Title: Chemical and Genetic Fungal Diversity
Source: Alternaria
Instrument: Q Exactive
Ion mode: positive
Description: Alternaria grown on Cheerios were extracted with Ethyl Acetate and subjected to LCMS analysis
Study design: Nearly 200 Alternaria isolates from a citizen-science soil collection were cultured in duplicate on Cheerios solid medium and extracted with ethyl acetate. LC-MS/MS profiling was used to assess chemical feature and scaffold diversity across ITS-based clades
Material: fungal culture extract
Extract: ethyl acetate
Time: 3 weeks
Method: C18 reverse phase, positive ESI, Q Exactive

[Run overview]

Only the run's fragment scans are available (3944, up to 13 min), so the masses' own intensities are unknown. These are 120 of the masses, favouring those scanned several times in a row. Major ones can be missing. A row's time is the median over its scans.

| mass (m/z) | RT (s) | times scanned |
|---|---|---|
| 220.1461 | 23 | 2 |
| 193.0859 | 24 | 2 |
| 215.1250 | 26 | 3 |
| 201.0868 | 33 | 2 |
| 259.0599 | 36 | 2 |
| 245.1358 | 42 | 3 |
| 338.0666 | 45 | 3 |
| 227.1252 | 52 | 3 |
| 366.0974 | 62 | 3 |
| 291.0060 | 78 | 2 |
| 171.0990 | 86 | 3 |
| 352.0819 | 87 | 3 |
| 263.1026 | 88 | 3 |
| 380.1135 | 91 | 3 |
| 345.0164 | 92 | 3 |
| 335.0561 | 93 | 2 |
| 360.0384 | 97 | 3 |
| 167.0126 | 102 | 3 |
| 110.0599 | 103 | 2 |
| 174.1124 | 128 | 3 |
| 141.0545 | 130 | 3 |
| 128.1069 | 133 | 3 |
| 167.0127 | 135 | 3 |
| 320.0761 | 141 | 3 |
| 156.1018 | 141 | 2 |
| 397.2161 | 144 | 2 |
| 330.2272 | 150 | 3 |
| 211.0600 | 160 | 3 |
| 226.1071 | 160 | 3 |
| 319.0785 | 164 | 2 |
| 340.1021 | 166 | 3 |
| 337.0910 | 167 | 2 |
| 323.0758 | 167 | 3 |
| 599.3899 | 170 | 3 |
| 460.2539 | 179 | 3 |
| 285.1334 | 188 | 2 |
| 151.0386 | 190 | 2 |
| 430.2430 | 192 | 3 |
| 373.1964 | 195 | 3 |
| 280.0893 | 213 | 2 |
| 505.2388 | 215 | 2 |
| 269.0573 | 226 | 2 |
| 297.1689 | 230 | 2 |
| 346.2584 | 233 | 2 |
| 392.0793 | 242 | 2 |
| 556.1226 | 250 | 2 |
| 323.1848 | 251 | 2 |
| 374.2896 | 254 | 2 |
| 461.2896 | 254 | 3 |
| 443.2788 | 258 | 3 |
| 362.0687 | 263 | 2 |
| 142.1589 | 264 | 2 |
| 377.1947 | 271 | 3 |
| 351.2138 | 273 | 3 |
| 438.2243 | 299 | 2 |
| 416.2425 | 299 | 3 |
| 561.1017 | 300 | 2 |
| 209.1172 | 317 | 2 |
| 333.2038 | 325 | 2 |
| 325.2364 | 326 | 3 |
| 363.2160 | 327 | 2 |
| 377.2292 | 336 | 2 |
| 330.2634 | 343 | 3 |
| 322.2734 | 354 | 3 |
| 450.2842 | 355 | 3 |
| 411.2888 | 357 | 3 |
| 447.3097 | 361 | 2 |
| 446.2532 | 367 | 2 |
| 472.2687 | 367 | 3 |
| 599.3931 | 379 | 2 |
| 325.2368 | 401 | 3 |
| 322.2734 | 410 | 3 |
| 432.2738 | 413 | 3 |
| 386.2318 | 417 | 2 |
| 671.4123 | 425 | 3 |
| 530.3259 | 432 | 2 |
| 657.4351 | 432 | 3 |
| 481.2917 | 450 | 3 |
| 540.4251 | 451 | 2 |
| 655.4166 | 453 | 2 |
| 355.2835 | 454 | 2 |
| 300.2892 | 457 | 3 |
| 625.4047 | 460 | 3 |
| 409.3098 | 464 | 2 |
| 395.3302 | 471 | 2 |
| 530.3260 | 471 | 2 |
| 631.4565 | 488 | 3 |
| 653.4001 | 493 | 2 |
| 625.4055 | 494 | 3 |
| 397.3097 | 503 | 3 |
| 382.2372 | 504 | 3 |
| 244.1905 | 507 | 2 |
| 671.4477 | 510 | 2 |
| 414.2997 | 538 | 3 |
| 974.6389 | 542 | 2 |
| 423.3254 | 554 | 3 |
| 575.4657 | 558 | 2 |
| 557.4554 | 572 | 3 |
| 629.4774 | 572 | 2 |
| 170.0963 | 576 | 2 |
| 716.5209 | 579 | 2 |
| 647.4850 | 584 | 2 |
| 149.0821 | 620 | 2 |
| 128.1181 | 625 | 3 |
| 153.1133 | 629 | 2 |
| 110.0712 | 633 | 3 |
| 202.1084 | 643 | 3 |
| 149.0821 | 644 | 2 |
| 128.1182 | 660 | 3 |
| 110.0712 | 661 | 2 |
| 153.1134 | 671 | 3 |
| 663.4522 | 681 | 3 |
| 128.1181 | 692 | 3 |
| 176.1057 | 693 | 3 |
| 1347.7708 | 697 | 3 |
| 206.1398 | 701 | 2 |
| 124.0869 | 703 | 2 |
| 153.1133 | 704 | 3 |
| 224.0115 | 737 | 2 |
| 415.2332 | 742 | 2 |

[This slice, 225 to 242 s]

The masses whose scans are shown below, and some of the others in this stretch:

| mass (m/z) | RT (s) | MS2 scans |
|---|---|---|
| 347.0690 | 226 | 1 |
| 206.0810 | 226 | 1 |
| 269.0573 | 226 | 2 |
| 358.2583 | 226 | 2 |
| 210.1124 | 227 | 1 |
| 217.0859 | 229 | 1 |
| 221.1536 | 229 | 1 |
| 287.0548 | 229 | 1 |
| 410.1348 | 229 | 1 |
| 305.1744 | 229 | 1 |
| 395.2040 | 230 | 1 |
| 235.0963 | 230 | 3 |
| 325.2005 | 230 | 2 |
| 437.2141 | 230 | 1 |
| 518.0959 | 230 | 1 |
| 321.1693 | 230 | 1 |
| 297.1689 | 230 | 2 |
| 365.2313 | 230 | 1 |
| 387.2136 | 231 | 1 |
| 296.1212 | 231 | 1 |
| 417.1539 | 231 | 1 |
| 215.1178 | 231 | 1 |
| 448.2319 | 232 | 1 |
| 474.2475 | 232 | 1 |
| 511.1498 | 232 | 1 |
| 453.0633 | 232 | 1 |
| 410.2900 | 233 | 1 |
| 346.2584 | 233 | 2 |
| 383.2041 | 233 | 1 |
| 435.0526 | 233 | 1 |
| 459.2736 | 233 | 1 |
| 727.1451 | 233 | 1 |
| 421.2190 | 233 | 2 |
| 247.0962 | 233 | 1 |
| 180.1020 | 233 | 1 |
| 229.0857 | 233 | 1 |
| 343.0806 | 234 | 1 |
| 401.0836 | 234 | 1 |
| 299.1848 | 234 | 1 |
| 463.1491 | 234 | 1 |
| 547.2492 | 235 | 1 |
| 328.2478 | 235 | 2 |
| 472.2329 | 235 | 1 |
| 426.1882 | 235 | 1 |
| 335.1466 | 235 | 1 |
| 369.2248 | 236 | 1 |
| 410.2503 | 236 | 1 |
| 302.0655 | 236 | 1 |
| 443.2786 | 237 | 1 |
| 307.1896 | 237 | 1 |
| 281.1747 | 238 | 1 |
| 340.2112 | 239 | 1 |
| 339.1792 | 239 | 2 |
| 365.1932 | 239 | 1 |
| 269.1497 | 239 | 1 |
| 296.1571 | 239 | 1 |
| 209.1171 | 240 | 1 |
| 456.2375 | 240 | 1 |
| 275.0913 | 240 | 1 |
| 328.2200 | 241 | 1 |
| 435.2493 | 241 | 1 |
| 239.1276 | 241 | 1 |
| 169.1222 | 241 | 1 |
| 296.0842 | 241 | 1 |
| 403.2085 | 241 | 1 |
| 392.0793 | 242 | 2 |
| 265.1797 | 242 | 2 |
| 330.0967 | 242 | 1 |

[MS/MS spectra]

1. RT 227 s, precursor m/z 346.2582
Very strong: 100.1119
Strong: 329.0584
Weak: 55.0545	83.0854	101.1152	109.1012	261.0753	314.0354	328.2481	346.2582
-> Ion C18H36NO5+, likely [M+H]+ of C18H35NO5; structure open. (p = 0.85).
Candidates for C18H35NO5 [M+H]+, with the chance of each:
  Curvularide A, CCC(O)CC(C)C(O)C(C)(O)C=CC(=O)NC(CO)C(C)CC: 0.21
  none of these: 0.79
Annotated peaks:
  100.1119 = C6H14N+
  346.2582 = C18H36NO5+ (precursor)

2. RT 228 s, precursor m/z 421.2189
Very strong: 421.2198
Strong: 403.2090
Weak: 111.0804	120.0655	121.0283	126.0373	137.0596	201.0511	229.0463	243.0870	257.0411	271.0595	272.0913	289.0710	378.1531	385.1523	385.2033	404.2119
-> Ion C21H34NaO7+, likely [M+Na]+ of C21H34O7; structure open. (p = 0.94).
Annotated peaks:
  403.2090 = C21H32NaO6+ loss of H2O
  421.2198 = C21H34NaO7+ (precursor)

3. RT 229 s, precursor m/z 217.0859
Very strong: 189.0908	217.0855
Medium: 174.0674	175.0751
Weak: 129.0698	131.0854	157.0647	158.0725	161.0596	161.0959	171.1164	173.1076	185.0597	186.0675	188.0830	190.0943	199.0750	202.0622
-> The ion is C13H13O3+. (p = 1.00).
Annotated peaks:
  129.0698 = C10H9+ loss of C3H4O3
  131.0854 = C10H11+ loss of C3H2O3
  157.0647 = C11H9O+ loss of C2H4O2
  161.0959 = C11H13O+ loss of C2O2
  174.0674 = C11H10O2+•
  175.0751 = C11H11O2+ loss of C2H2O
  189.0908 = C12H13O2+ loss of CO
  199.0750 = C13H11O2+ loss of H2O
  217.0855 = C13H13O3+ (precursor)

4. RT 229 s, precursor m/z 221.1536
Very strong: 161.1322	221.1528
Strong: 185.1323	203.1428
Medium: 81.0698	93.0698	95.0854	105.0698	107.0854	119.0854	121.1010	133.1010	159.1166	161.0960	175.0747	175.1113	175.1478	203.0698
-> The ion is C14H21O2+. Possibly formed in the source. (p = 1.00).
Annotated peaks:
  81.0698 = C6H9+ loss of C8H12O2
  93.0698 = C7H9+ loss of C7H12O2
  95.0854 = C7H11+ loss of C7H10O2
  105.0698 = C8H9+ loss of C6H12O2
  107.0854 = C8H11+ loss of C6H10O2
  119.0854 = C9H11+ loss of C5H10O2
  133.1010 = C10H13+ loss of C4H8O2
  159.1166 = C12H15+ loss of C2H6O2
  161.0960 = C11H13O+ loss of C3H8O
  161.1322 = C12H17+ loss of C2H4O2
  175.1113 = C12H15O+ loss of C2H6O
  175.1478 = C13H19+ loss of CH2O2
  185.1323 = C14H17+ loss of 2 H2O
  203.1428 = C14H19O+ loss of H2O
  221.1528 = C14H21O2+ (precursor)

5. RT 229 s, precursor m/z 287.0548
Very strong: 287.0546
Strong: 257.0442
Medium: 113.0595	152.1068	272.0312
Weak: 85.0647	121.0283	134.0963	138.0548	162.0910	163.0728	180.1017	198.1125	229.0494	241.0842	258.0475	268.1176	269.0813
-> Tentative composition C15H11O6+. (p = 0.77).
Annotated peaks:
  121.0283 = C7H5O2+ loss of C8H6O4
  229.0494 = C13H9O4+ loss of C2H2O2
  257.0442 = C14H9O5+ loss of CH2O
  272.0312 = C14H8O6+•
  287.0546 = C15H11O6+ (precursor)

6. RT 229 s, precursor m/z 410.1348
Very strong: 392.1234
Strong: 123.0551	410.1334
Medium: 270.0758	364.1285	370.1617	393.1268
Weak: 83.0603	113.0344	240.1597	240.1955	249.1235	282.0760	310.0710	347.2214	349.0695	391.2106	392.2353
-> Neutral losses: H2O to 392.1234, CH2O2 to 364.1285. Ranked ion formulas (unconfirmed): C21H20N3O6+, score 0.68. The first would be C21H19N3O6 as [M+H]+. Under C21H20N3O6+: assigned ions: 392.1234 C21H18N3O5+, 364.1285 C20H18N3O4+, 349.0695 C20H13O6+, 310.0710 C17H12NO5+, 282.0760 C16H12NO4+, 270.0758 C15H12NO4+, 123.0551 C6H7N2O+, 83.0603 C4H7N2+. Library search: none.

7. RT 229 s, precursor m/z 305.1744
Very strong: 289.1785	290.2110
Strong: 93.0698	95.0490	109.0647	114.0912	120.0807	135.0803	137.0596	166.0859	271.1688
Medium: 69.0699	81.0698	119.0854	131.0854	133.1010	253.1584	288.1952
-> Fragments with one fitting formula: 135.0803 C9H11O+, 133.1010 C10H13+, 131.0854 C10H11+, 120.0807 C8H10N+, 119.0854 C9H11+, 114.0912 C6H12NO+, 109.0647 C7H9O+, 95.0490 C6H7O+, 93.0698 C7H9+, 81.0698 C6H9+, 69.0699 C5H9+. Often a marker: 120.0807 (phenylalanine immonium); isomers are possible. No formula scored well. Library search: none.

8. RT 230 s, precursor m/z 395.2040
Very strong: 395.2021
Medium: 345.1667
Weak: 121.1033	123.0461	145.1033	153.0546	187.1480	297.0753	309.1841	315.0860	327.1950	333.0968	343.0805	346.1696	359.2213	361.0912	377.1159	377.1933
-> Tentative composition C19H32NaO7+.

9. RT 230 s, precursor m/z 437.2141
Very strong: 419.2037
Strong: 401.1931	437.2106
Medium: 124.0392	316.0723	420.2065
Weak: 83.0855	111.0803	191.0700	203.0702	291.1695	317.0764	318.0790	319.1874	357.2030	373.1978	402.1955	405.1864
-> Neutral losses: H2O to 419.2037, 2 H2O to 401.1931. Fragments with one fitting formula: 124.0392 C6H6NO2+, 83.0855 C6H11+. No formula scored well. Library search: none.

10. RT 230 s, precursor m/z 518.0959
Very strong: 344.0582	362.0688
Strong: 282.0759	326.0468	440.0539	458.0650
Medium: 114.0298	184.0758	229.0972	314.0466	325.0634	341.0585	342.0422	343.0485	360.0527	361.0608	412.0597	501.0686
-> Neutral losses: NH3 to 501.0686. No formula scored well. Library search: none.

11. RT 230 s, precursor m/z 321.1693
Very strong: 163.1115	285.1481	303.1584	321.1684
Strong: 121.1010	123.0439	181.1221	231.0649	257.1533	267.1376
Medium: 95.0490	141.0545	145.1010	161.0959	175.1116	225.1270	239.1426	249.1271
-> The ion is C18H25O5+. (p = 1.00).
Annotated peaks:
  95.0490 = C6H7O+
  123.0439 = C7H7O2+ loss of C11H18O3
  141.0545 = C7H9O3+ loss of C11H16O2
  145.1010 = C11H13+ loss of C7H12O5
  161.0959 = C11H13O+ loss of C7H12O4
  163.1115 = C11H15O+ loss of C7H10O4
  175.1116 = C12H15O+ loss of C6H10O4
  181.1221 = C11H17O2+ loss of C7H8O3
  225.1270 = C16H17O+
  239.1426 = C17H19O+
  249.1271 = C18H17O+
  257.1533 = C17H21O2+ loss of CH2O2 + H2O
  267.1376 = C18H19O2+ loss of 3 H2O
  285.1481 = C18H21O3+ loss of 2 H2O
  303.1584 = C18H23O4+ loss of H2O
  321.1684 = C18H25O5+ (precursor)

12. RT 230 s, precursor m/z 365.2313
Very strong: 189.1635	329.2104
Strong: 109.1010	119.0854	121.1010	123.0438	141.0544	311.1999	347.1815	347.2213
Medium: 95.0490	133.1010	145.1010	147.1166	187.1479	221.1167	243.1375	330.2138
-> The ion is C21H33O5+. (p = 1.00).
Annotated peaks:
  95.0490 = C6H7O+
  109.1010 = C8H13+
  119.0854 = C9H11+
  123.0438 = C7H7O2+
  133.1010 = C10H13+
  141.0544 = C7H9O3+
  145.1010 = C11H13+
  147.1166 = C11H15+
  187.1479 = C14H19+ loss of C7H14O5
  189.1635 = C14H21+ loss of C7H12O5
  221.1167 = C13H17O3+ loss of C8H16O2
  311.1999 = C21H27O2+ loss of 3 H2O
  329.2104 = C21H29O3+ loss of 2 H2O
  347.2213 = C21H31O4+ loss of H2O

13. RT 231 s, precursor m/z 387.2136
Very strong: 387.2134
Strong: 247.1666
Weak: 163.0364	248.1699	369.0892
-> Ion C21H32NaO5+, likely [M+Na]+ of C21H32O5; structure open. (p = 0.98).
Candidates for C21H32O5 [M+Na]+, with the chance of each:
  Talarolutin B, CC1CC(=O)C2=C(O1)OC1(C)CCC3C(C)(C)C(O)CC(O)C3(C)C1C2: 0.22
  Tricycloalternarene 6a, CC(CCC(O)C(C)(C)O)C1=CCC2(C)OC3=C(CC12)C(=O)CCC3O: 0.11
  Tricycloalternarene E, CC(CO)CCCC(C)C1=CCC2(C)OC3=C(CC12O)C(=O)C(O)CC3: 0.11
  Tricycloalternarene 6b, CC(CCC(O)C(C)(C)O)C1=CCC2(C)OC3=C(CC12)C(=O)C(O)CC3: 0.08
  none of these: 0.48
Annotated peaks:
  247.1666 = C14H24NaO2+ loss of C7H8O3
  387.2134 = C21H32NaO5+ (precursor)

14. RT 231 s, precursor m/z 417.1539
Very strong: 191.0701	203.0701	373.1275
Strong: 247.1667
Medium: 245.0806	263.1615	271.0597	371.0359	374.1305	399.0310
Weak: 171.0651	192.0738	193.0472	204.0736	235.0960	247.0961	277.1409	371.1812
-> Tentative composition C22H25O8+. (p = 0.51).
Annotated peaks:
  171.0651 = C8H11O4+
  191.0701 = C11H11O3+
  203.0701 = C12H11O3+
  235.0960 = C13H15O4+ loss of C9H10O4
  245.0806 = C14H13O4+ loss of C8H12O4
  247.0961 = C14H15O4+ loss of C8H10O4
  271.0597 = C15H11O5+ loss of C7H14O3
  373.1275 = C20H21O7+ loss of C2H4O

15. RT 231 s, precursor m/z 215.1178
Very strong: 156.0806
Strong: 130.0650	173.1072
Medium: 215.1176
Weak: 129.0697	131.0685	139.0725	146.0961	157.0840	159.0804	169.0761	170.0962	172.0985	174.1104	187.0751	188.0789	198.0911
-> Ion C13H15N2O+, likely [M+H]+ of C13H14N2O; structure open. (p = 0.93).
Annotated peaks:
  130.0650 = C9H8N+ loss of C4H7NO
  156.0806 = C11H10N+ loss of C2H5NO
  173.1072 = C11H13N2+ loss of C2H2O
  198.0911 = C13H12NO+ loss of NH3
  215.1176 = C13H15N2O+ (precursor)

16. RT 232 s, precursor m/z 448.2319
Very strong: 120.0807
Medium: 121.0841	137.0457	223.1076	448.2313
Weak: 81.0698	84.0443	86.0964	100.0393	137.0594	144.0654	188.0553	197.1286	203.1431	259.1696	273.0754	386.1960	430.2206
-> Tentative composition C24H34NO7+. This scan alone may not settle the call. (p = 0.70).
Annotated peaks:
  84.0443 = C4H6NO+
  86.0964 = C5H12N+
  100.0393 = C4H6NO2+
  120.0807 = C8H10N+
  137.0594 = C8H9O2+
  144.0654 = C6H10NO3+
  188.0553 = C7H10NO5+
  203.1431 = C14H19O+
  259.1696 = C17H23O2+ loss of C7H11NO5
  273.0754 = C15H13O5+ loss of C9H21NO2
  430.2206 = C24H32NO6+ loss of H2O
  448.2313 = C24H34NO7+ (precursor)

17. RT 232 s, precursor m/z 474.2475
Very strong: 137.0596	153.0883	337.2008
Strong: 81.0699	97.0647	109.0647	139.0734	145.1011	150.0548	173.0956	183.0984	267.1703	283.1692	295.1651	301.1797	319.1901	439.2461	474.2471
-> Tentative composition C26H36NO7+. This ion alone may not settle the call. (p = 0.86).
Annotated peaks:
  81.0699 = C6H9+
  97.0647 = C6H9O+
  109.0647 = C7H9O+
  137.0596 = C8H9O2+
  145.1011 = C11H13+
  150.0548 = C8H8NO2+
  173.0956 = C12H13O+
  283.1692 = C19H23O2+ loss of C7H13NO5
  301.1797 = C19H25O3+ loss of C7H11NO4
  319.1901 = C19H27O4+ loss of C7H9NO3
  337.2008 = C19H29O5+ loss of C7H7NO2
  474.2471 = C26H36NO7+ (precursor)

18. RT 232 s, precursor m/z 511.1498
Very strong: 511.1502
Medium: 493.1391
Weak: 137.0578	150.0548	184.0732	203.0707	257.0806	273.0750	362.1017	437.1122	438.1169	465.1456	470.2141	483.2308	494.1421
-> Neutral losses: H2O to 493.1391. Ranked ion formulas (unconfirmed): C29H23N2O7+, score 0.88. The first would be C29H22N2O7 as [M+H]+. Under C29H23N2O7+: assigned product ions: 493.1391 C29H21N2O6+, 437.1122 C26H17N2O5+, 362.1017 C21H16NO5+, 273.0750 C15H13O5+. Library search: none.

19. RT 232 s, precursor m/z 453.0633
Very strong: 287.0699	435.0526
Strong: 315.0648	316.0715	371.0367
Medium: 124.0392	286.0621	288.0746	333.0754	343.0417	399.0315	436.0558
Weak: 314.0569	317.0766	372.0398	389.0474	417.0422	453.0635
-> Ion C23H17O8S+, likely [M+H]+ of C23H16O8S; structure open. (p = 0.78).
Annotated peaks:
  286.0621 = C19H10O3+•
  287.0699 = C19H11O3+ loss of C4H6O5S
  315.0648 = C20H11O4+ loss of C3H6O4S
  333.0754 = C20H13O5+ loss of C3H4O3S
  343.0417 = C21H11O3S+ loss of C2H6O5
  389.0474 = C22H13O5S+ loss of CH2O2 + H2O
  417.0422 = C23H13O6S+ loss of 2 H2O
  435.0526 = C23H15O7S+ loss of H2O
  453.0635 = C23H17O8S+ (precursor)

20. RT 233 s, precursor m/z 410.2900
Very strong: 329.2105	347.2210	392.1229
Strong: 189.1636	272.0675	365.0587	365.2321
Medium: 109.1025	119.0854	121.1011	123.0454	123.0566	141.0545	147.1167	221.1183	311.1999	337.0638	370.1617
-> Ion C23H40NO5+, likely [M+NH4]+ of C23H36O5; structure open. (p = 0.93).
Annotated peaks:
  119.0854 = C9H11+
  141.0545 = C7H9O3+
  147.1167 = C11H15+
  189.1636 = C14H21+
  311.1999 = C21H27O2+
  329.2105 = C21H29O3+
  347.2210 = C21H31O4+
  365.2321 = C21H33O5+ loss of C2H7N

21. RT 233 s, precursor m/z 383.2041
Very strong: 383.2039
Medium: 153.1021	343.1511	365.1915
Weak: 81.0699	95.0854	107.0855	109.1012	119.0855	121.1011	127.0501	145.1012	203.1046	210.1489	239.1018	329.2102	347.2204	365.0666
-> Tentative composition C18H32NaO7+. This ion alone may not settle the call.

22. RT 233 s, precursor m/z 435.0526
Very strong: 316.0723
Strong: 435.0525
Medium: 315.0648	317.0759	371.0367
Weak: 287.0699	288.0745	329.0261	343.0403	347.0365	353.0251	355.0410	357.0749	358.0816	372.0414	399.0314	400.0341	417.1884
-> Comes out with scan 19, and the two masses fit one molecule, C23H16O8S, as [M+H]+ there and [M+H-H2O]+ here. That would make the ion C23H15O7S+.
Annotated peaks:
  287.0699 = C19H11O3+ loss of C4H4O4S
  315.0648 = C20H11O4+ loss of C3H4O3S
  316.0723 = C20H12O4+•
  347.0365 = C20H11O4S+ loss of C3H4O3
  435.0525 = C23H15O7S+ (precursor)

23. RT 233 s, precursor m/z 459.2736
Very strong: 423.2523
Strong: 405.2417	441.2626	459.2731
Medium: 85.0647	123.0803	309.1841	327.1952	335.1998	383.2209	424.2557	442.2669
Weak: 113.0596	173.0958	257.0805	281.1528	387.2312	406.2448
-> The ion is C27H39O6+. (p = 0.99). Likely class: Steroids and steroid derivatives.
Annotated peaks:
  85.0647 = C5H9O+
  113.0596 = C6H9O2+
  123.0803 = C8H11O+
  173.0958 = C12H13O+
  257.0805 = C15H13O4+
  281.1528 = C19H21O2+ loss of C8H18O4
  309.1841 = C21H25O2+ loss of C6H14O4
  327.1952 = C21H27O3+ loss of C6H12O3
  383.2209 = C24H31O4+ loss of C3H8O2
  387.2312 = C27H31O2+
  405.2417 = C27H33O3+ loss of 3 H2O
  423.2523 = C27H35O4+ loss of 2 H2O
  441.2626 = C27H37O5+ loss of H2O
  459.2731 = C27H39O6+ (precursor)

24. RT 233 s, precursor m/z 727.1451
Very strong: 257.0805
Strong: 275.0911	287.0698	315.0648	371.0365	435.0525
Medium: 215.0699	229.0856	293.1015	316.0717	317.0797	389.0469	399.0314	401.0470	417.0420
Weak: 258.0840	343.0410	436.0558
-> Ranked ion formulas (unconfirmed): C29H31N2O20+, score 0.42. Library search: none.

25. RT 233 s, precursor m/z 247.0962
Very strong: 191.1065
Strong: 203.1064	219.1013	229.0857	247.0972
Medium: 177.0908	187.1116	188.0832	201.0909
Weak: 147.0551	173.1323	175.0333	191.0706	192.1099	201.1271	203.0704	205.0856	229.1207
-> The ion is C14H15O4+. (p = 1.00).
Annotated peaks:
  177.0908 = C11H13O2+ loss of C3H2O2
  188.0832 = C12H12O2+•
  191.0706 = C11H11O3+ loss of C3H4O
  191.1065 = C12H15O2+ loss of C2O2
  201.0909 = C13H13O2+ loss of CH2O2
  203.0704 = C12H11O3+ loss of C2H4O
  203.1064 = C13H15O2+ loss of CO2
  205.0856 = C12H13O3+ loss of C2H2O
  219.1013 = C13H15O3+ loss of CO
  229.0857 = C14H13O3+ loss of H2O
  247.0972 = C14H15O4+ (precursor)

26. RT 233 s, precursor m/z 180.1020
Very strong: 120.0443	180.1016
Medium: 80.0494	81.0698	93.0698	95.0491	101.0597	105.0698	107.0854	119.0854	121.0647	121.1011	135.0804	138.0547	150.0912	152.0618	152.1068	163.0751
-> The ion is C10H14NO2+. (p = 0.99).
Annotated peaks:
  80.0494 = C5H6N+ loss of C5H8O2
  81.0698 = C6H9+ loss of C4H5NO2
  93.0698 = C7H9+ loss of C3H5NO2
  95.0491 = C6H7O+ loss of C4H7NO
  101.0597 = C5H9O2+ loss of C5H5N
  105.0698 = C8H9+ loss of C2H5NO2
  107.0854 = C8H11+ loss of C2H3NO2
  119.0854 = C9H11+ loss of CH3NO2
  120.0443 = C7H6NO+ loss of C3H8O
  121.0647 = C8H9O+ loss of C2H5NO
  135.0804 = C9H11O+ loss of CH3NO
  138.0547 = C7H8NO2+ loss of C3H6
  150.0912 = C9H12NO+ loss of CH2O
  152.1068 = C9H14NO+ loss of CO
  163.0751 = C10H11O2+ loss of NH3
  180.1016 = C10H14NO2+ (precursor)

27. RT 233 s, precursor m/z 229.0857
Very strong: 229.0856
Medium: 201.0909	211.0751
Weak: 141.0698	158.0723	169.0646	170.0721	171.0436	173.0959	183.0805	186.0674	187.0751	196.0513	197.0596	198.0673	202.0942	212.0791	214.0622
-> The ion is C14H13O3+. (p = 1.00).
Annotated peaks:
  141.0698 = C11H9+ loss of C3H4O3
  169.0646 = C12H9O+ loss of C2H4O2
  173.0959 = C12H13O+ loss of C2O2
  183.0805 = C13H11O+ loss of CH2O2
  187.0751 = C12H11O2+ loss of C2H2O
  197.0596 = C13H9O2+ loss of CH4O
  198.0673 = C13H10O2+•
  201.0909 = C13H13O2+ loss of CO
  211.0751 = C14H11O2+ loss of H2O
  214.0622 = C13H10O3+•
  229.0856 = C14H13O3+ (precursor)

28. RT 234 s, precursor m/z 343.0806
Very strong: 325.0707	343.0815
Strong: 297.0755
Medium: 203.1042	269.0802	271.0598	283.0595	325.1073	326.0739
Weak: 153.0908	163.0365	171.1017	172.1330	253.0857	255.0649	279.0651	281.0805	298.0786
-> The ion is C18H15O7+. (p = 0.99).
Annotated peaks:
  253.0857 = C16H13O3+ loss of C2H2O4
  255.0649 = C15H11O4+ loss of C3H4O3
  269.0802 = C16H13O4+ loss of C2H2O3
  271.0598 = C15H11O5+ loss of C3H4O2
  279.0651 = C17H11O4+ loss of CH2O2 + H2O
  281.0805 = C17H13O4+ loss of CH2O3
  283.0595 = C16H11O5+ loss of C2H4O2
  297.0755 = C17H13O5+ loss of CH2O2
  325.0707 = C18H13O6+ loss of H2O
  343.0815 = C18H15O7+ (precursor)

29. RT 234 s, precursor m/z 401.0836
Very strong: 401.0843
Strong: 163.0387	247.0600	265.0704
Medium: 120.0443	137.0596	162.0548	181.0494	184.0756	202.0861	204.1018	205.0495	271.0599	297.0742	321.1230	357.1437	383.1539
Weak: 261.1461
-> Tentative composition C18H18NaO9+. This scan alone may not settle the call. (p = 0.81).
Annotated peaks:
  137.0596 = C8H9O2+
  163.0387 = C9H7O3+
  181.0494 = C9H9O4+
  205.0495 = C11H9O4+ loss of C7H9NaO5
  247.0600 = C13H11O5+ loss of C5H7NaO4
  265.0704 = C13H13O6+ loss of C5H5NaO3
  271.0599 = C15H11O5+ loss of C3H7NaO4
  401.0843 = C18H18NaO9+ (precursor)

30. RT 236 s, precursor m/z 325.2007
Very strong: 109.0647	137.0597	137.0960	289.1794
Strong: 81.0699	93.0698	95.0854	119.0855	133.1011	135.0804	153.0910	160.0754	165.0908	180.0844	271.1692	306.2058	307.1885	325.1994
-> The ion is C18H29O5+. (p = 1.00).
Annotated peaks:
  81.0699 = C6H9+
  93.0698 = C7H9+
  95.0854 = C7H11+
  109.0647 = C7H9O+
  119.0855 = C9H11+
  133.1011 = C10H13+ loss of C8H16O5
  135.0804 = C9H11O+ loss of C9H18O4
  137.0597 = C8H9O2+ loss of C10H20O3
  137.0960 = C9H13O+ loss of C9H16O4
  153.0910 = C9H13O2+ loss of C9H16O3
  165.0908 = C10H13O2+ loss of C8H16O3
  271.1692 = C18H23O2+ loss of 3 H2O
  289.1794 = C18H25O3+ loss of 2 H2O
  325.1994 = C18H29O5+ (precursor)

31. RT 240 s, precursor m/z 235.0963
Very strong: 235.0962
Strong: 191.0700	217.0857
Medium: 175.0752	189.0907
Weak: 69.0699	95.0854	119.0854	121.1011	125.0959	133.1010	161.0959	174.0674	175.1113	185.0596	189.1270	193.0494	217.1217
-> The ion is C13H15O4+. (p = 1.00).
Annotated peaks:
  69.0699 = C5H9+ loss of C8H6O4
  95.0854 = C7H11+ loss of C6H4O4
  119.0854 = C9H11+ loss of C4H4O4
  133.1010 = C10H13+ loss of C3H2O4
  161.0959 = C11H13O+ loss of C2H2O3
  175.0752 = C11H11O2+ loss of C2H4O2
  185.0596 = C12H9O2+
  189.0907 = C12H13O2+ loss of CH2O2
  191.0700 = C11H11O3+ loss of C2H4O
  193.0494 = C10H9O4+ loss of C3H6
  217.0857 = C13H13O3+ loss of H2O
  235.0962 = C13H15O4+ (precursor)

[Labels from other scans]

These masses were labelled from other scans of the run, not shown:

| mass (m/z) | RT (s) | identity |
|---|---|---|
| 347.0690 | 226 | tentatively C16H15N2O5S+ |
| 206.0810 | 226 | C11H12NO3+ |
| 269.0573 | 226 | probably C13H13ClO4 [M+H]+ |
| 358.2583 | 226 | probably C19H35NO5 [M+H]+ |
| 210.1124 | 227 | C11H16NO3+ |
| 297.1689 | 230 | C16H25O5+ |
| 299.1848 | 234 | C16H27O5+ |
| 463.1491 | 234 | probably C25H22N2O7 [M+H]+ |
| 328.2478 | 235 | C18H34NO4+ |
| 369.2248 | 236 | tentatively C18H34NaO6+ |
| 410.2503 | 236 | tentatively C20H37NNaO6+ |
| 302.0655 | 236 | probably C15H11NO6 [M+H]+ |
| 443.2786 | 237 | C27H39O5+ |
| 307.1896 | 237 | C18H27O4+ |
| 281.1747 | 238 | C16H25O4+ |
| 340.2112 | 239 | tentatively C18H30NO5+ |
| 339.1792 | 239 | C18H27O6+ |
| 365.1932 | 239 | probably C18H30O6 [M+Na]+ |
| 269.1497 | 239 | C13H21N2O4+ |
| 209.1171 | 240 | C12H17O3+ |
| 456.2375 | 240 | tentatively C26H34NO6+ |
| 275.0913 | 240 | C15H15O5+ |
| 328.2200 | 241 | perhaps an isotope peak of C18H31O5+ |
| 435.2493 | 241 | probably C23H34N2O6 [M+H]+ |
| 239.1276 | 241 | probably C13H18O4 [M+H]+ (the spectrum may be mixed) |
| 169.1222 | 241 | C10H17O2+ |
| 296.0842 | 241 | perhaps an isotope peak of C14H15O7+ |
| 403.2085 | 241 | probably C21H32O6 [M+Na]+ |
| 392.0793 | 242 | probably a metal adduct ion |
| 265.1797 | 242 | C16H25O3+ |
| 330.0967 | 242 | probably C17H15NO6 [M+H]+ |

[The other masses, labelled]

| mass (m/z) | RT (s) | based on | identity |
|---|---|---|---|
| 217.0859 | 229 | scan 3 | C13H13O3+ |
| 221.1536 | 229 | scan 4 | C14H21O2+ |
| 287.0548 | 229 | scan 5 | tentatively C15H11O6+ |
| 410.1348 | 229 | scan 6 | unassigned |
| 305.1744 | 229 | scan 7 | unassigned |
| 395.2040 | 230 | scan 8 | tentatively C19H32NaO7+ |
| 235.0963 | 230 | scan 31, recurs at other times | C13H15O4+ (perhaps background, or a peak's tail) |
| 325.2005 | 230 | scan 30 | C18H29O5+ |
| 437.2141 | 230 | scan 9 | unassigned |
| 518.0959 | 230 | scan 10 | unassigned |
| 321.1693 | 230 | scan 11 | C18H25O5+ |
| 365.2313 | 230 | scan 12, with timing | probably [M+H]+ of the molecule that gives 387.2136 (C21H32O5) |
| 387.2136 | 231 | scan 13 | probably C21H32O5 [M+Na]+ |
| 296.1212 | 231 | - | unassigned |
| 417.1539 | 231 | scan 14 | tentatively C22H25O8+ |
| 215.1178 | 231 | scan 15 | probably C13H14N2O [M+H]+ |
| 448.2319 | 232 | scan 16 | tentatively C24H34NO7+ |
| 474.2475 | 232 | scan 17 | tentatively C26H36NO7+ |
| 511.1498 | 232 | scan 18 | unassigned |
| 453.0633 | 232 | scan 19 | probably C23H16O8S [M+H]+ |
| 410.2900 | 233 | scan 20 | probably C23H36O5 [M+NH4]+ |
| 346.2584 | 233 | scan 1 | probably C18H35NO5 [M+H]+ |
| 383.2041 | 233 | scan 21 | tentatively C18H32NaO7+ |
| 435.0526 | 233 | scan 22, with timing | probably [M+H-H2O]+ of the molecule that gives 453.0633 (C23H16O8S) |
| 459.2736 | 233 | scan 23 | C27H39O6+ |
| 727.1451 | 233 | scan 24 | unassigned |
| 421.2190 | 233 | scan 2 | probably C21H34O7 [M+Na]+ |
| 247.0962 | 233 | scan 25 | C14H15O4+ |
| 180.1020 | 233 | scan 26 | C10H14NO2+ |
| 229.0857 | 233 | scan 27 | C14H13O3+ |
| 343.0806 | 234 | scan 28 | C18H15O7+ |
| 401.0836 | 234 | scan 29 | tentatively C18H18NaO9+ |
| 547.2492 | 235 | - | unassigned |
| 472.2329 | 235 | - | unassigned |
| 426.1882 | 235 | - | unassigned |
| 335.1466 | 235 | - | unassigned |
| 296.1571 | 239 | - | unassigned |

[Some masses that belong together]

- At 231 s, 2 masses probably come from one molecule, C21H32O5: 387.2136 [M+Na]+ and 365.2313 [M+H]+.
- At 232 s, 2 masses probably come from one molecule, C23H16O8S: 453.0633 [M+H]+ and 435.0526 [M+H-H2O]+.